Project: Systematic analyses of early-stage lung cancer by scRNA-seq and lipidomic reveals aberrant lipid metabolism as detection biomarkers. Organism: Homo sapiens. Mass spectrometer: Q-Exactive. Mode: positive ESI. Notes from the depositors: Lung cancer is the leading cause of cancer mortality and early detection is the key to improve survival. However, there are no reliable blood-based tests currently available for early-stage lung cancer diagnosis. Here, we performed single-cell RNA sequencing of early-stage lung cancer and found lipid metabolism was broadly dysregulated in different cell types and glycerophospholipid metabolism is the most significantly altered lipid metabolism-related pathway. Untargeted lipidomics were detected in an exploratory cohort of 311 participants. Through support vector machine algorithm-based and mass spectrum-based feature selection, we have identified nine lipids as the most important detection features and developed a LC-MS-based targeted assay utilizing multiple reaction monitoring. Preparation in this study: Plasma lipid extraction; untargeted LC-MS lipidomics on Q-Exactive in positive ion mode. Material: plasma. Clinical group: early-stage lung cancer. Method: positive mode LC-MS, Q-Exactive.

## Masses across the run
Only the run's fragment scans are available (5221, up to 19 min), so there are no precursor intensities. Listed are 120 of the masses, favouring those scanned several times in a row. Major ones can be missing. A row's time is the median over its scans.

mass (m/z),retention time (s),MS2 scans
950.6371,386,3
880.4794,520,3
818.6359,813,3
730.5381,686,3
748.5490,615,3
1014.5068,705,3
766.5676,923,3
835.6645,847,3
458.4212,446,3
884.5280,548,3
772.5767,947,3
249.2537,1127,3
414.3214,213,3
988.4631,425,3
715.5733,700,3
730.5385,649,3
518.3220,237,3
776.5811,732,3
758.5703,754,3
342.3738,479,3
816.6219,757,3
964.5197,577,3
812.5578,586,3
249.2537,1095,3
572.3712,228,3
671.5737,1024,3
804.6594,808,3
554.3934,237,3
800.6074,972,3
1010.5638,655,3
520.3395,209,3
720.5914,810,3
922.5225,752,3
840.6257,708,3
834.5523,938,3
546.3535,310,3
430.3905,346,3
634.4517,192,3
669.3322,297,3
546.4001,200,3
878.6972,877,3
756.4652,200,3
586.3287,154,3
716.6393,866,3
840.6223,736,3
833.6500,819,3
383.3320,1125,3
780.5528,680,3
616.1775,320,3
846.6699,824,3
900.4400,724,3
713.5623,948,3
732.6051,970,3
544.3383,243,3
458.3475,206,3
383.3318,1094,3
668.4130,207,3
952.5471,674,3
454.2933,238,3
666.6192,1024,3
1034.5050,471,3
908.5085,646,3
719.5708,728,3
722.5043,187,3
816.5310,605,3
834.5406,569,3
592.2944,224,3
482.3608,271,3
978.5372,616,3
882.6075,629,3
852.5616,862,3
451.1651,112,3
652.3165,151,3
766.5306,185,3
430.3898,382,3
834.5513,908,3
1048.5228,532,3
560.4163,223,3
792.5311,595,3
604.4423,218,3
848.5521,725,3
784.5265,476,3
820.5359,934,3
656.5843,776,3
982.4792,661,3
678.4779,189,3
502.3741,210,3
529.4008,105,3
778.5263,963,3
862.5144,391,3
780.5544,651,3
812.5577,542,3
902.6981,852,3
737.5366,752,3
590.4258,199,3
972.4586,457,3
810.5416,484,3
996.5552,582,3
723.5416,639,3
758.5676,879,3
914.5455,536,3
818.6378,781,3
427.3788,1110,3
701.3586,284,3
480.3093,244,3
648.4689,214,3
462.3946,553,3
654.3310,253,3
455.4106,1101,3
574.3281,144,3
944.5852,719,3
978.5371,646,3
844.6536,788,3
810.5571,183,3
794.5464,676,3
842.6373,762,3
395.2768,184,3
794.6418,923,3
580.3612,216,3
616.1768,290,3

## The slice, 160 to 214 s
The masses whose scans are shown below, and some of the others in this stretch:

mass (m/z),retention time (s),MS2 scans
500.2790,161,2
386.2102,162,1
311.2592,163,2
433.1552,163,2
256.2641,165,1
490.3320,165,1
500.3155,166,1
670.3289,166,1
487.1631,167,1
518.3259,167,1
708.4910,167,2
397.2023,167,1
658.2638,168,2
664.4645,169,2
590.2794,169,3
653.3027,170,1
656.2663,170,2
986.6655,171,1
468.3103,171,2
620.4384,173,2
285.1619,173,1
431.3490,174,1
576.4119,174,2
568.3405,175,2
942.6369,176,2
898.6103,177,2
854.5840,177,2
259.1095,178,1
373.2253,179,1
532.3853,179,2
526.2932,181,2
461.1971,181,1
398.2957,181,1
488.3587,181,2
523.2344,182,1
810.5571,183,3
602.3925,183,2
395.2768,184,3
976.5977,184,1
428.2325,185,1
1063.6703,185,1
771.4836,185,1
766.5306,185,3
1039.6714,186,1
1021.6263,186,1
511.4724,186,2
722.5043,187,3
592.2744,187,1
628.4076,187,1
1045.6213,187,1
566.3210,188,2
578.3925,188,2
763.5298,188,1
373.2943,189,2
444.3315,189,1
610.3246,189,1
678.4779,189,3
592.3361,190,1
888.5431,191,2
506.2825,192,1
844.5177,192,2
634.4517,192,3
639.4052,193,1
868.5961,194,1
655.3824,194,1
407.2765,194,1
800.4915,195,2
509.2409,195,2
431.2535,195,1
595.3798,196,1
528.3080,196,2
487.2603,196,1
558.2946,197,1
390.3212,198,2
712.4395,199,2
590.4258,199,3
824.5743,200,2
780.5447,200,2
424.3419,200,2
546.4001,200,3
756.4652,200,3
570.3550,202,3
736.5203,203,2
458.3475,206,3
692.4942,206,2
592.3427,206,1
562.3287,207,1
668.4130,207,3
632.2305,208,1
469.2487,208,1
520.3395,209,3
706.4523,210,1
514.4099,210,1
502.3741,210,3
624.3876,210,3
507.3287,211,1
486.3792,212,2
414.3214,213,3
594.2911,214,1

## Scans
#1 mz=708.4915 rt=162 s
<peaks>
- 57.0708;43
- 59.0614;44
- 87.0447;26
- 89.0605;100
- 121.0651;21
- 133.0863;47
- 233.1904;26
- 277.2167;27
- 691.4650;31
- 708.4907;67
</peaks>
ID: Best ion formula, uncertain: C36H70NO12+.
Chance of each structure for C36H66O12 [M+NH4]+: 0.44 Octoxynol-11, CC(C)(C)CC(C)(C)c1ccc(OCCOCCOCCOCCOCCOCCOCCOCCOCCOCCOCCO)cc1 | 0.04 CCCCCCCCc1ccc(OCCOCCOCCOCCOCCOCCOCCOCCOCCOCCOCCO)cc1 | 0.52 not listed
Assigned peaks: 57.0708 C4H9+ | 87.0447 C4H7O2+ | 89.0605 C4H9O2+ | 121.0651 C8H9O+ | 133.0863 C6H13O3+ | 233.1904 C16H25O+ | 277.2167 C18H29O2+ | 691.4650 C36H67O12+ loss of NH3 | 708.4907 C36H70NO12+ (precursor)

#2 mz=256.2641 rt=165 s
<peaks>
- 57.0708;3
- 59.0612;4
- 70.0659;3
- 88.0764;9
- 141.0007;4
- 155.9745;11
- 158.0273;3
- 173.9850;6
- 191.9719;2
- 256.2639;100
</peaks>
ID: Best ion formula, uncertain: C16H34NO+.

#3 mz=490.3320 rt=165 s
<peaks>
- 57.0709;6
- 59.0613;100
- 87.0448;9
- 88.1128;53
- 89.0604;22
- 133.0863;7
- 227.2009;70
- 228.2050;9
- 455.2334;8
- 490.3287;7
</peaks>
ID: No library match. Formula: undetermined. Fragments with one fitting formula: 89.0604 C4H9O2+, 88.1128 C5H14N+, 87.0448 C4H7O2+, 59.0613 C2H7N2+, 57.0709 C4H9+. Often a marker: 89.0604 (polyethylene glycol unit); isomers are possible.

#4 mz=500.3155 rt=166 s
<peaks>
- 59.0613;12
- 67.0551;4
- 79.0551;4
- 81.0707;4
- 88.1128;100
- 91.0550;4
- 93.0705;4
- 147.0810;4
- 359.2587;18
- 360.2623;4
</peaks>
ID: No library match. Formula: undetermined. Fragments with one fitting formula: 88.1128 C5H14N+, 59.0613 C2H7N2+.

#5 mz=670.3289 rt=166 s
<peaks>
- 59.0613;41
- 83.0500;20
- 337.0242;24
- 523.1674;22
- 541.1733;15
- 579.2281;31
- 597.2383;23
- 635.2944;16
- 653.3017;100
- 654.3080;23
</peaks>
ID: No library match. Candidate ion formulas, none certain: C35H41FN9O4+, score 0.84. Under C35H41FN9O4+: fragment formulas: 653.3017 C35H38FN8O4+, 635.2944 C35H36FN8O3+, 597.2383 C31H30FN8O4+, 541.1733 C27H22FN8O4+, 83.0500 C5H7O+, 59.0613 C2H7N2+. Mass differences fit H2O + NH3 to 635.2944.

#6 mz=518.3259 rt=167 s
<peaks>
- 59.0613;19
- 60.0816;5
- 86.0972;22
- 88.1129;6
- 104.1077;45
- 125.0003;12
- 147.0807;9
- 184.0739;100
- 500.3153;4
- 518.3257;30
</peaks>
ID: Level 3: LPC 18:3 | C26H48NO7P | [M+H]+.
Assigned peaks: 60.0816 C3H10N+ | 86.0972 C5H12N+ | 88.1129 C5H14N+ | 104.1077 C5H14NO+ | 125.0003 C2H6O4P+ | 147.0807 C10H11O+ | 518.3257 C26H49NO7P+ (precursor)

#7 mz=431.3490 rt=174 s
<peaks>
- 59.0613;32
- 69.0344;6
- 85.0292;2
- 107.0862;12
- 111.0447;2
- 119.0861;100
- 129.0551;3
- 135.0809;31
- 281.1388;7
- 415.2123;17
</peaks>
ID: Ion formula C23H47N2O5+; adduct and structure open. This ion alone may not settle the call.
Assigned peaks: 59.0613 C2H7N2+ | 69.0344 C4H5O+ | 107.0862 C8H11+ | 119.0861 C9H11+ | 135.0809 C9H11O+

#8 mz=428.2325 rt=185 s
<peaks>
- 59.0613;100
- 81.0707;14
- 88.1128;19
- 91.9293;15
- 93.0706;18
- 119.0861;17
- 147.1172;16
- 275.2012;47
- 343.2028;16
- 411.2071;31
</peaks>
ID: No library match. Candidate ion formulas, none certain: C19H34N5O4S+, score 0.15. Mass differences fit NH3 to 411.2071. Fragments with one fitting formula: 147.1172 C11H15+, 119.0861 C9H11+, 93.0706 C7H9+, 88.1128 C5H14N+, 81.0707 C6H9+, 59.0613 C2H7N2+.

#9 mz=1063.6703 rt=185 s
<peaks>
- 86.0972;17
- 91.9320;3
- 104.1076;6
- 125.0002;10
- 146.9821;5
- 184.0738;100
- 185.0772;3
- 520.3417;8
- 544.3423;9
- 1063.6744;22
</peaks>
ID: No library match. Formula: undetermined. Fragments with one fitting formula: 104.1076 C5H14NO+, 86.0972 C5H12N+.

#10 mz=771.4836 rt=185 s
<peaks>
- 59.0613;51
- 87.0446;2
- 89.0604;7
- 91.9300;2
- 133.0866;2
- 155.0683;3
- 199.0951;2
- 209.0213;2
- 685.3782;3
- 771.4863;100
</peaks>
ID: Best ion formula, uncertain: C39H72NaO13+. This ion alone may not settle the call.

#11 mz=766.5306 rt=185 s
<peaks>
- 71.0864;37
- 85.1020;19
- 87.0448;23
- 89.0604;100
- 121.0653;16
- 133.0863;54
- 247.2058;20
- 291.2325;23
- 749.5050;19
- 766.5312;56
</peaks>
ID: Tentatively CCCCCCCCCc1ccc(OCCOCCOCCOCCOCCOCCOCCOCCOCCOCCOCCOCCO)cc1 or a related isomer (C39H72O13, [M+NH4]+).
Chance of each structure for C39H72O13 [M+NH4]+: 0.33 CCCCCCCCCc1ccc(OCCOCCOCCOCCOCCOCCOCCOCCOCCOCCOCCOCCO)cc1 | 0.04 CCCCCCC(C)(C)c1ccc(OCCOCCOCCOCCOCCOCCOCCOCCOCCOCCOCCOCCO)cc1 | 0.63 not listed
Assigned peaks: 71.0864 C5H11+ | 85.1020 C6H13+ | 87.0448 C4H7O2+ | 89.0604 C4H9O2+ | 121.0653 C8H9O+ | 133.0863 C6H13O3+ | 247.2058 C17H27O+ | 291.2325 C19H31O2+ | 749.5050 C39H73O13+ loss of NH3 | 766.5312 C39H76NO13+ (precursor)

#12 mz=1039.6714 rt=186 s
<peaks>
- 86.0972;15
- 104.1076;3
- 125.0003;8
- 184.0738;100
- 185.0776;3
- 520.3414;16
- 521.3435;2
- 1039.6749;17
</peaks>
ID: Best ion formula, uncertain: C52H101N2O14P2+.
Assigned peaks: 86.0972 C5H12N+ | 125.0003 C2H6O4P+ | 1039.6749 C52H101N2O14P2+ (precursor)

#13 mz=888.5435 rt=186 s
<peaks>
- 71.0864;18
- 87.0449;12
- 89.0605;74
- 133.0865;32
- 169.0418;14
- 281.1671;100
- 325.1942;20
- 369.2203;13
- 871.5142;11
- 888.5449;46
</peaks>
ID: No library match. Formula: undetermined. Fragments with one fitting formula: 89.0605 C4H9O2+, 87.0449 C4H7O2+, 71.0864 C5H11+. Often a marker: 89.0605 (polyethylene glycol unit); isomers are possible.

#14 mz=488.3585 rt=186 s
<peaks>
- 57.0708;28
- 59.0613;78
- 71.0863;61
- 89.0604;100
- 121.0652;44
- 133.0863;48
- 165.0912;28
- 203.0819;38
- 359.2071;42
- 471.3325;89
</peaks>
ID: Likely CC(C)(C)CC(C)(C)c1ccc(OCCOCCOCCOCCOCCOCCO)cc1 (C26H46O7, [M+NH4]+).
Chance of each structure for C26H46O7 [M+NH4]+: 0.76 CC(C)(C)CC(C)(C)c1ccc(OCCOCCOCCOCCOCCOCCO)cc1 | 0.24 not listed
Assigned peaks: 57.0708 C4H9+ | 71.0863 C5H11+ | 121.0652 C8H9O+ | 165.0912 C10H13O2+ | 359.2071 C18H31O7+ | 471.3325 C26H47O7+ loss of NH3

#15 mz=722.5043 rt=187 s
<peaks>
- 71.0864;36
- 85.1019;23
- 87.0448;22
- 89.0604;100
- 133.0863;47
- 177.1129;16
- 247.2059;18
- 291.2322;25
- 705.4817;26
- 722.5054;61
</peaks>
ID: Tentatively CCCCCCCCCc1ccc(OCCOCCOCCOCCOCCOCCOCCOCCOCCOCCOCCO)cc1 or a related isomer (C37H68O12, [M+NH4]+).
Chance of each structure for C37H68O12 [M+NH4]+: 0.37 CCCCCCCCCc1ccc(OCCOCCOCCOCCOCCOCCOCCOCCOCCOCCOCCO)cc1 | 0.11 CCCCCCC(C)(C)c1ccc(OCCOCCOCCOCCOCCOCCOCCOCCOCCOCCOCCO)cc1 | 0.06 CCC(C)CCC(CC)c1ccc(OCCOCCOCCOCCOCCOCCOCCOCCOCCOCCOCCO)cc1 | 0.46 not listed
Assigned peaks: 71.0864 C5H11+ | 85.1019 C6H13+ | 87.0448 C4H7O2+ | 89.0604 C4H9O2+ | 133.0863 C6H13O3+ | 177.1129 C8H17O4+ | 247.2059 C17H27O+ | 291.2322 C19H31O2+ | 705.4817 C37H69O12+ loss of NH3 | 722.5054 C37H72NO12+ (precursor)

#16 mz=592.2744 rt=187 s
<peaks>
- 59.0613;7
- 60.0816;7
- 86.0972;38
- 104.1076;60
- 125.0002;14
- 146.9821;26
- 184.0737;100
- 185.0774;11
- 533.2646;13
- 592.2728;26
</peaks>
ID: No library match. Formula: undetermined. Fragments with one fitting formula: 104.1076 C5H14NO+, 86.0972 C5H12N+, 60.0816 C3H10N+, 59.0613 C2H7N2+. Often a marker: 104.1076 (choline); isomers are possible.

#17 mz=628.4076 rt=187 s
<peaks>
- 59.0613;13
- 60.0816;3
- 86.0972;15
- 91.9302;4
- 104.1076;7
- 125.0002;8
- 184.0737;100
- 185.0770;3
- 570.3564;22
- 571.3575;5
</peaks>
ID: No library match. Formula: undetermined. Fragments with one fitting formula: 104.1076 C5H14NO+, 86.0972 C5H12N+, 59.0613 C2H7N2+.

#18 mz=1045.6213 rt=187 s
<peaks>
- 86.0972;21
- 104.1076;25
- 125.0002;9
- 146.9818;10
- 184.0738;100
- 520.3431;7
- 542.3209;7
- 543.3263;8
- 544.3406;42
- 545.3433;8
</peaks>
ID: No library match. Formula: undetermined. Fragments with one fitting formula: 104.1076 C5H14NO+, 86.0972 C5H12N+. Often a marker: 104.1076 (choline); isomers are possible.

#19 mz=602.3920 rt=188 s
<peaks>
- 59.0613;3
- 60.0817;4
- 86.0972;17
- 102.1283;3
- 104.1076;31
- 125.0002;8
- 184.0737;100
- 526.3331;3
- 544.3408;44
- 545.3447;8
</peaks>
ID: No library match. Formula: undetermined. Fragments with one fitting formula: 104.1076 C5H14NO+, 86.0972 C5H12N+. Often a marker: 104.1076 (choline); isomers are possible.

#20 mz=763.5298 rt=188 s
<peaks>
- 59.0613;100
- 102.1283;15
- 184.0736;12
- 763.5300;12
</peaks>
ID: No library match. Formula: undetermined. Fragments with one fitting formula: 102.1283 C6H16N+, 59.0613 C2H7N2+.

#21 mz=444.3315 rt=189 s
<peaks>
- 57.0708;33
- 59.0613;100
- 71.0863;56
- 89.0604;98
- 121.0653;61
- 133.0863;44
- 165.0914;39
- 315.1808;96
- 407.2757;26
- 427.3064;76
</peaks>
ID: Ion formula C24H46NO6+; adduct and structure open. Class: Benzene and substituted derivatives.
Assigned peaks: 57.0708 C4H9+ | 71.0863 C5H11+ | 121.0653 C8H9O+ | 165.0914 C10H13O2+ | 315.1808 C16H27O6+ | 427.3064 C24H43O6+ loss of NH3

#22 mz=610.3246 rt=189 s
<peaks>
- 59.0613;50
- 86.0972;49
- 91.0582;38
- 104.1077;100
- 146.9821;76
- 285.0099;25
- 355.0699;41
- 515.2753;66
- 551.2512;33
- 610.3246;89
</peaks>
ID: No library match. Formula: undetermined. Mass differences fit C3H9N to 551.2512. Fragments with one fitting formula: 104.1077 C5H14NO+, 86.0972 C5H12N+, 59.0613 C2H7N2+. Often a marker: 104.1077 (choline); isomers are possible.

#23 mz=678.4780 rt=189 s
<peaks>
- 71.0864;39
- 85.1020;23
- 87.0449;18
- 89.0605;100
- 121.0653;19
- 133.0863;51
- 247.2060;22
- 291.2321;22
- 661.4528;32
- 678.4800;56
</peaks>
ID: Ion C35H68NO11+, likely [M+NH4]+ of C35H64O11; structure open. Class: Phenol ethers.
Chance of each structure for C35H64O11 [M+NH4]+: 0.29 CCCCCCCCCc1ccc(OCCOCCOCCOCCOCCOCCOCCOCCOCCOCCO)cc1 | 0.14 CCCCCCC(C)(C)c1ccc(OCCOCCOCCOCCOCCOCCOCCOCCOCCOCCO)cc1 | 0.06 CC(C)C(C)CC(C)(C)c1ccc(OCCOCCOCCOCCOCCOCCOCCOCCOCCOCCO)cc1 | 0.03 CC(C)CCCCCCc1ccc(OCCOCCOCCOCCOCCOCCOCCOCCOCCOCCO)cc1 | 0.48 not listed
Assigned peaks: 71.0864 C5H11+ | 85.1020 C6H13+ | 87.0449 C4H7O2+ | 89.0605 C4H9O2+ | 121.0653 C8H9O+ | 133.0863 C6H13O3+ | 247.2060 C17H27O+ | 291.2321 C19H31O2+ | 661.4528 C35H65O11+ loss of NH3 | 678.4800 C35H68NO11+ (precursor)

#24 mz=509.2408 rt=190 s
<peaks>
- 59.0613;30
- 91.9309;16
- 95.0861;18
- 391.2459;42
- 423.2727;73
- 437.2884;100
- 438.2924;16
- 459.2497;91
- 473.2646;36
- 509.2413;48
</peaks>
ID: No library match. Formula: undetermined. Mass differences fit HCl to 473.2646. Fragments with one fitting formula: 95.0861 C7H11+, 59.0613 C2H7N2+.

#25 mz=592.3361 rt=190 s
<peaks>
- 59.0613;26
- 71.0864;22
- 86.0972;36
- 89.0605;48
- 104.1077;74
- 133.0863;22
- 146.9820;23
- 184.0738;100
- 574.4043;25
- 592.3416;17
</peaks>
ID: Best ion formula, uncertain: C30H52NNaO7P+.
Assigned peaks: 71.0864 C5H11+ | 86.0972 C5H12N+ | 104.1077 C5H14NO+ | 146.9820 C2H5NaO4P+ | 592.3416 C30H52NNaO7P+ (precursor)

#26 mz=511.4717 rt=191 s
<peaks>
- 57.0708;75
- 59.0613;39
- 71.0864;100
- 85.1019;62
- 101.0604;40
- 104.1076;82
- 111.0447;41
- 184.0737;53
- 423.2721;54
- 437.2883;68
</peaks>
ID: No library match. Formula: undetermined. Fragments with one fitting formula: 104.1076 C5H14NO+, 85.1019 C6H13+, 71.0864 C5H11+, 59.0613 C2H7N2+, 57.0708 C4H9+. Often a marker: 104.1076 (choline); isomers are possible.

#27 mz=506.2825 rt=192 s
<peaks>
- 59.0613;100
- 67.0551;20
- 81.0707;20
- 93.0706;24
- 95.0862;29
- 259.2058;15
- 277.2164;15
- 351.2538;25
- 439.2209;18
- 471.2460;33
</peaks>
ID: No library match. Formula: undetermined. Mass differences fit H2O + NH3 to 471.2460. Fragments with one fitting formula: 95.0862 C7H11+, 93.0706 C7H9+, 81.0707 C6H9+, 67.0551 C5H7+, 59.0613 C2H7N2+.

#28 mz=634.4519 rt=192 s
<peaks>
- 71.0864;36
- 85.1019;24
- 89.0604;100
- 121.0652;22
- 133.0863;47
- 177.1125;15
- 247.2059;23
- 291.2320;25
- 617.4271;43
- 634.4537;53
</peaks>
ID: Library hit: Nonoxynol-9; C33H60O10; [M+NH4]+; O(CCOCCOCCOCCOCCO)CCOCCOCCOCCOc1ccc(CCCCCCCCC)cc1.
Assigned peaks: 71.0864 C5H11+ | 85.1019 C6H13+ | 89.0604 C4H9O2+ | 121.0652 C8H9O+ | 133.0863 C6H13O3+ | 177.1125 C8H17O4+ | 247.2059 C17H27O+ | 291.2320 C19H31O2+ | 617.4271 C33H61O10+ loss of NH3 | 634.4537 C33H64NO10+ (precursor)

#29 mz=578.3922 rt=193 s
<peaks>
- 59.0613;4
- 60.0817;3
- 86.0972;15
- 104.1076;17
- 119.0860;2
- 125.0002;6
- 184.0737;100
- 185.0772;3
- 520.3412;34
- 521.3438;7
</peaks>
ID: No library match. Formula: undetermined. Fragments with one fitting formula: 104.1076 C5H14NO+, 86.0972 C5H12N+. Often a marker: 104.1076 (choline); isomers are possible.

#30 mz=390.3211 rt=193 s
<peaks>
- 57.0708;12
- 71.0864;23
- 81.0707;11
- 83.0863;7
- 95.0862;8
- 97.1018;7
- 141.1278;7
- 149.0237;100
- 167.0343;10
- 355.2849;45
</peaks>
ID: Ion C21H44NO5+, likely [M+NH4]+ of C21H40O5; structure open.

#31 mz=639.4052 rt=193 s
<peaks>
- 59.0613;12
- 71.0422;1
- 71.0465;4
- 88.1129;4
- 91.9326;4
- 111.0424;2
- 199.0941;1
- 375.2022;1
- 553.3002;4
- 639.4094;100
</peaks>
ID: Elutes with scan 28, and together they fit one molecule, C33H60O10, as [M+NH4]+ there and [M+Na]+ here. That would make the ion C33H60NaO10+.

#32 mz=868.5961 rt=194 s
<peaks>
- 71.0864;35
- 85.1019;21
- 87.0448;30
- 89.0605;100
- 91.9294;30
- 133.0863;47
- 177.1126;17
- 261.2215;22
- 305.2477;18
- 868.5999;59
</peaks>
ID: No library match. Formula: undetermined. Fragments with one fitting formula: 89.0605 C4H9O2+, 87.0448 C4H7O2+, 85.1019 C6H13+, 71.0864 C5H11+. Often a marker: 89.0605 (polyethylene glycol unit); isomers are possible.

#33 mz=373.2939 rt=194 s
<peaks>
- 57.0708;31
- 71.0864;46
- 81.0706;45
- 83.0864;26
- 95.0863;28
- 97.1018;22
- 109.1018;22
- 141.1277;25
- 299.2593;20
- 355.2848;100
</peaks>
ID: Likely the lipid MG 18:1;O (C21H40O5, [M+H]+).
Assigned peaks: 57.0708 C4H9+ | 71.0864 C5H11+ | 81.0706 C6H9+ | 83.0864 C6H11+ | 95.0863 C7H11+ | 97.1018 C7H13+ | 109.1018 C8H13+ | 141.1277 C9H17O+ | 299.2593 C18H35O3+ loss of C3H6O2 | 355.2848 C21H39O4+ loss of H2O

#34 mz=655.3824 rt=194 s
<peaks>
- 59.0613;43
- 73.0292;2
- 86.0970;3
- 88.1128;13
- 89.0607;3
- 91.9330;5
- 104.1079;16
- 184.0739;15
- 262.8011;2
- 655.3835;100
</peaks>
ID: Appears at about the same time as scan 28, and together they fit one molecule, C33H60O10, as [M+NH4]+ there and [M+K]+ here. Without that clue: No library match. Formula: undetermined. Fragments with one fitting formula: 104.1079 C5H14NO+, 89.0607 C4H9O2+, 88.1128 C5H14N+, 86.0970 C5H12N+, 73.0292 C3H5O2+, 59.0613 C2H7N2+. Often a marker: 104.1079 (choline); isomers are possible.

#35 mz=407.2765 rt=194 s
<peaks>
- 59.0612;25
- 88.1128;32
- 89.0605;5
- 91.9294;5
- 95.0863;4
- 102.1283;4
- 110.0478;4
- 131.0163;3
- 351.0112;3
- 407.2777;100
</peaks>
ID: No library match. Candidate ion formulas, none certain: C19H39N2O7+, score 0.08. Fragments with one fitting formula: 102.1283 C6H16N+, 95.0863 C7H11+, 89.0605 C4H9O2+, 88.1128 C5H14N+, 59.0612 C2H7N2+.

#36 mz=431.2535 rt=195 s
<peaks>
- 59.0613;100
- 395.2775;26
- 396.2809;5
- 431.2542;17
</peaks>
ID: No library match. Formula: undetermined. Mass differences fit HCl to 395.2775. Fragments with one fitting formula: 59.0613 C2H7N2+.

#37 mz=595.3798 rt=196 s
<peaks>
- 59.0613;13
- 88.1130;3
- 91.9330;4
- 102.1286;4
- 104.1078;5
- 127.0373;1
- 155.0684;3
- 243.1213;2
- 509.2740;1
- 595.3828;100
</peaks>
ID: Best ion formula, uncertain: C31H56NaO9+. This ion alone may not settle the call.

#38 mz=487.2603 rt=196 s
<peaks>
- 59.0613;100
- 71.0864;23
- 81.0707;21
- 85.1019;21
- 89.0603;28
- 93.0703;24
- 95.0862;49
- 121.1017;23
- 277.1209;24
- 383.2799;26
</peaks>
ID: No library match. Formula: undetermined. Fragments with one fitting formula: 121.1017 C9H13+, 95.0862 C7H11+, 93.0703 C7H9+, 89.0603 C4H9O2+, 85.1019 C6H13+, 81.0707 C6H9+, 71.0864 C5H11+, 59.0613 C2H7N2+. Often a marker: 89.0603 (polyethylene glycol unit); isomers are possible.

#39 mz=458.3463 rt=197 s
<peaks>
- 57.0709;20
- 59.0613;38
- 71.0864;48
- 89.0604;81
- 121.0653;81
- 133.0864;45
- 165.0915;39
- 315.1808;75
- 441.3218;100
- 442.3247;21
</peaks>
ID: Ion formula C25H48NO6+; adduct and structure open. Class: Benzene and substituted derivatives.
Assigned peaks: 57.0709 C4H9+ | 71.0864 C5H11+ | 121.0653 C8H9O+ | 165.0915 C10H13O2+ | 315.1808 C16H27O6+ | 441.3218 C25H45O6+ loss of NH3

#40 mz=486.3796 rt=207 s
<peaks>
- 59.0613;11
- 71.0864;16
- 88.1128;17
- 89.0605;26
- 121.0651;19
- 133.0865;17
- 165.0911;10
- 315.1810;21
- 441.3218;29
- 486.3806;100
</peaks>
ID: Ion formula C27H52NO6+; adduct and structure open.
Assigned peaks: 71.0864 C5H11+ | 121.0651 C8H9O+ | 165.0911 C10H13O2+ | 315.1810 C16H27O6+ | 441.3218 C25H45O6+ loss of C2H7N | 486.3806 C27H52NO6+ (precursor)

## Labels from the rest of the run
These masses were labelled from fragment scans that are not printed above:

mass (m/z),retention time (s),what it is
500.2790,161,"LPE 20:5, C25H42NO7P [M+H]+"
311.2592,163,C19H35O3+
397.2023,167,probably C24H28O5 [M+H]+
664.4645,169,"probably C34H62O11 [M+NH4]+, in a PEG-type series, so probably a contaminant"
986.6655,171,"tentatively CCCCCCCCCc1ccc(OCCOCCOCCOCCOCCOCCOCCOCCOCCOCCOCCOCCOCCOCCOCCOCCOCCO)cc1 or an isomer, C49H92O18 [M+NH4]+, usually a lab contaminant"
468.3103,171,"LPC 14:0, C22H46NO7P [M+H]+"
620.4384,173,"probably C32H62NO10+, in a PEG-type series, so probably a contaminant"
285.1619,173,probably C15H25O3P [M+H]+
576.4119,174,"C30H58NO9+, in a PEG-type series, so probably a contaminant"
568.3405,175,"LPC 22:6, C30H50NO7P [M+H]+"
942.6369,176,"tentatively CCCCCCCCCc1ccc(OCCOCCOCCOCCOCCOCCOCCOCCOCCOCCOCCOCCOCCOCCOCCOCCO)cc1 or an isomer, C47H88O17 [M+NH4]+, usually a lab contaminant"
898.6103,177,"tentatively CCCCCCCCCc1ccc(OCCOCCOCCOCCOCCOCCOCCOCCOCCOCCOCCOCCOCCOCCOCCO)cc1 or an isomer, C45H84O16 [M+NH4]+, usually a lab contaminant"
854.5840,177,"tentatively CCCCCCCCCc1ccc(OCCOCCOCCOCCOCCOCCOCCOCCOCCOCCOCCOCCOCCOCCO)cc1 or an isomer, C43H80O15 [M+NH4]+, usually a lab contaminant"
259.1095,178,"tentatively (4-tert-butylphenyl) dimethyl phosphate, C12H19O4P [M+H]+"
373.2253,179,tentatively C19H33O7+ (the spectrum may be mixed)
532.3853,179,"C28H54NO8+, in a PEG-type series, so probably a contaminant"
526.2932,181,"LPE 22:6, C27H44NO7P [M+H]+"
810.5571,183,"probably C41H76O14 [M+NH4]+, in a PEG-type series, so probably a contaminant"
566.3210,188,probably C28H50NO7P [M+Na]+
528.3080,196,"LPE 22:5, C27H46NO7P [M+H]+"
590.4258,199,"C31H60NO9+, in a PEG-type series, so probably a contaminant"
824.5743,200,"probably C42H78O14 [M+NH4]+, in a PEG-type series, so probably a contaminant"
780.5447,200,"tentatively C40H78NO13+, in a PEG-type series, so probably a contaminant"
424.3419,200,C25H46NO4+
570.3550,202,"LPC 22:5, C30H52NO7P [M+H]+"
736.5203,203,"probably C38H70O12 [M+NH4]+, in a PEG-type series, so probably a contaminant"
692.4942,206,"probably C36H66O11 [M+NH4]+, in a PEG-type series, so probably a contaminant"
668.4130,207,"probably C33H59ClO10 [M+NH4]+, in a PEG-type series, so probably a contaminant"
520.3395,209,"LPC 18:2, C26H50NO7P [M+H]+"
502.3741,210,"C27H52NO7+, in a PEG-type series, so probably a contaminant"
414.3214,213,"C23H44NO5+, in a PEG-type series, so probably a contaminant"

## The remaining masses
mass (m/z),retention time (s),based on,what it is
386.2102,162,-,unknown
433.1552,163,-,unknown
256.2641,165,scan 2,tentatively C16H34NO+
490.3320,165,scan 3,unknown
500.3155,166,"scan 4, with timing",probably [M+H-H2O]+ of the molecule that gives 518.3259 (LPC 18:3)
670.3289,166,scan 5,unknown
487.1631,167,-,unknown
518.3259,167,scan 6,"LPC 18:3, C26H48NO7P [M+H]+"
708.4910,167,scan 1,"tentatively C36H70NO12+, in a PEG-type series, so probably a contaminant"
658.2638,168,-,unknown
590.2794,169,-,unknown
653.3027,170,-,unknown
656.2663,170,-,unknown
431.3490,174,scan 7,probably C23H47N2O5+
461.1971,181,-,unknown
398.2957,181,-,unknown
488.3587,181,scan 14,"likely CC(C)(C)CC(C)(C)c1ccc(OCCOCCOCCOCCOCCOCCO)cc1, C26H46O7 [M+NH4]+, usually a lab contaminant"
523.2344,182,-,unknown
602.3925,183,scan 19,unknown
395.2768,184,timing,probably [M+Na]+ of the molecule that gives 373.2943 (likely MG 18:1;O)
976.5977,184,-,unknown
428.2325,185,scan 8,unknown
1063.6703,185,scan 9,unknown
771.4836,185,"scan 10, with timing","probably [M+Na]+ of the molecule that gives 766.5306 (C39H72O13), usually a lab contaminant"
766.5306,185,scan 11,"tentatively CCCCCCCCCc1ccc(OCCOCCOCCOCCOCCOCCOCCOCCOCCOCCOCCOCCO)cc1 or an isomer, C39H72O13 [M+NH4]+, usually a lab contaminant"
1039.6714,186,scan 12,tentatively C52H101N2O14P2+
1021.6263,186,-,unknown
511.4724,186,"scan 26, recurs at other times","unknown (perhaps background, or a peak's tail)"
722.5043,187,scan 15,"tentatively CCCCCCCCCc1ccc(OCCOCCOCCOCCOCCOCCOCCOCCOCCOCCOCCO)cc1 or an isomer, C37H68O12 [M+NH4]+, usually a lab contaminant"
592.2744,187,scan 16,unknown
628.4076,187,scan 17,unknown
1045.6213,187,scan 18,unknown
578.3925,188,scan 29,unknown
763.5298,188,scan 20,unknown
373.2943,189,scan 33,"likely MG 18:1;O, C21H40O5 [M+H]+"
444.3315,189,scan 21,"C24H46NO6+, in a PEG-type series, so probably a contaminant"
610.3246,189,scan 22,unknown
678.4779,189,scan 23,"probably C35H64O11 [M+NH4]+, in a PEG-type series, so probably a contaminant"
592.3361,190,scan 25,tentatively C30H52NNaO7P+
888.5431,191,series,"likely a PEG-type polymer or detergent, in a series 44.026 Da apart in neutral mass"
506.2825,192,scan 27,unknown
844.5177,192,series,"likely a PEG-type polymer or detergent, in a series 44.026 Da apart in neutral mass"
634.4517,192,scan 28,"putatively Nonoxynol-9, C33H60O10 [M+NH4]+, usually a lab contaminant"
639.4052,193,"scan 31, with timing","probably [M+Na]+ of the molecule that gives 634.4517 (putatively Nonoxynol-9), usually a lab contaminant"
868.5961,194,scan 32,unknown
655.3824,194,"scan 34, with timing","probably [M+K]+ of the molecule that gives 634.4517 (putatively Nonoxynol-9), usually a lab contaminant"
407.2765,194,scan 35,unknown
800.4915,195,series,"likely a PEG-type polymer or detergent, in a series 44.026 Da apart in neutral mass"
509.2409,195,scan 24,unknown
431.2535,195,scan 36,unknown
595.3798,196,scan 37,tentatively C31H56NaO9+
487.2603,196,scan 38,unknown
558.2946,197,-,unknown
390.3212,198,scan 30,probably C21H40O5 [M+NH4]+
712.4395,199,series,"likely a PEG-type polymer or detergent, in a series 44.026 Da apart in neutral mass"
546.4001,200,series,"likely a PEG-type polymer or detergent, in a series 44.026 Da apart in neutral mass"
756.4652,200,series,"likely a PEG-type polymer or detergent, in a series 44.026 Da apart in neutral mass"
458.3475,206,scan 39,"C25H48NO6+, in a PEG-type series, so probably a contaminant"
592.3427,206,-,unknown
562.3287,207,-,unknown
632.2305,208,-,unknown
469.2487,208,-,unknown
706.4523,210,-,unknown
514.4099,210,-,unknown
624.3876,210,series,"likely a PEG-type polymer or detergent, in a series 44.026 Da apart in neutral mass"
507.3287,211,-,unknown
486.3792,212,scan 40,"C27H52NO6+, in a PEG-type series, so probably a contaminant"
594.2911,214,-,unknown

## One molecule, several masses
- At 167 s, 2 masses probably come from one molecule, LPC 18:3 (C26H48NO7P): 518.3259 [M+H]+ and 500.3155 [M+H-H2O]+.
- At 185 s, 2 masses probably come from one molecule, tentatively CCCCCCCCCc1ccc(OCCOCCOCCOCCOCCOCCOCCOCCOCCOCCOCCOCCO)cc1 or an isomer (C39H72O13), usually a lab contaminant: 766.5306 [M+NH4]+ and 771.4836 [M+Na]+.
- At 189 s, 2 masses probably come from one molecule, likely MG 18:1;O (C21H40O5): 373.2943 [M+H]+ and 395.2768 [M+Na]+.
- At 192 s, 3 masses probably come from one molecule, putatively Nonoxynol-9 (C33H60O10), usually a lab contaminant: 634.4517 [M+NH4]+, 639.4052 [M+Na]+ and 655.3824 [M+K]+.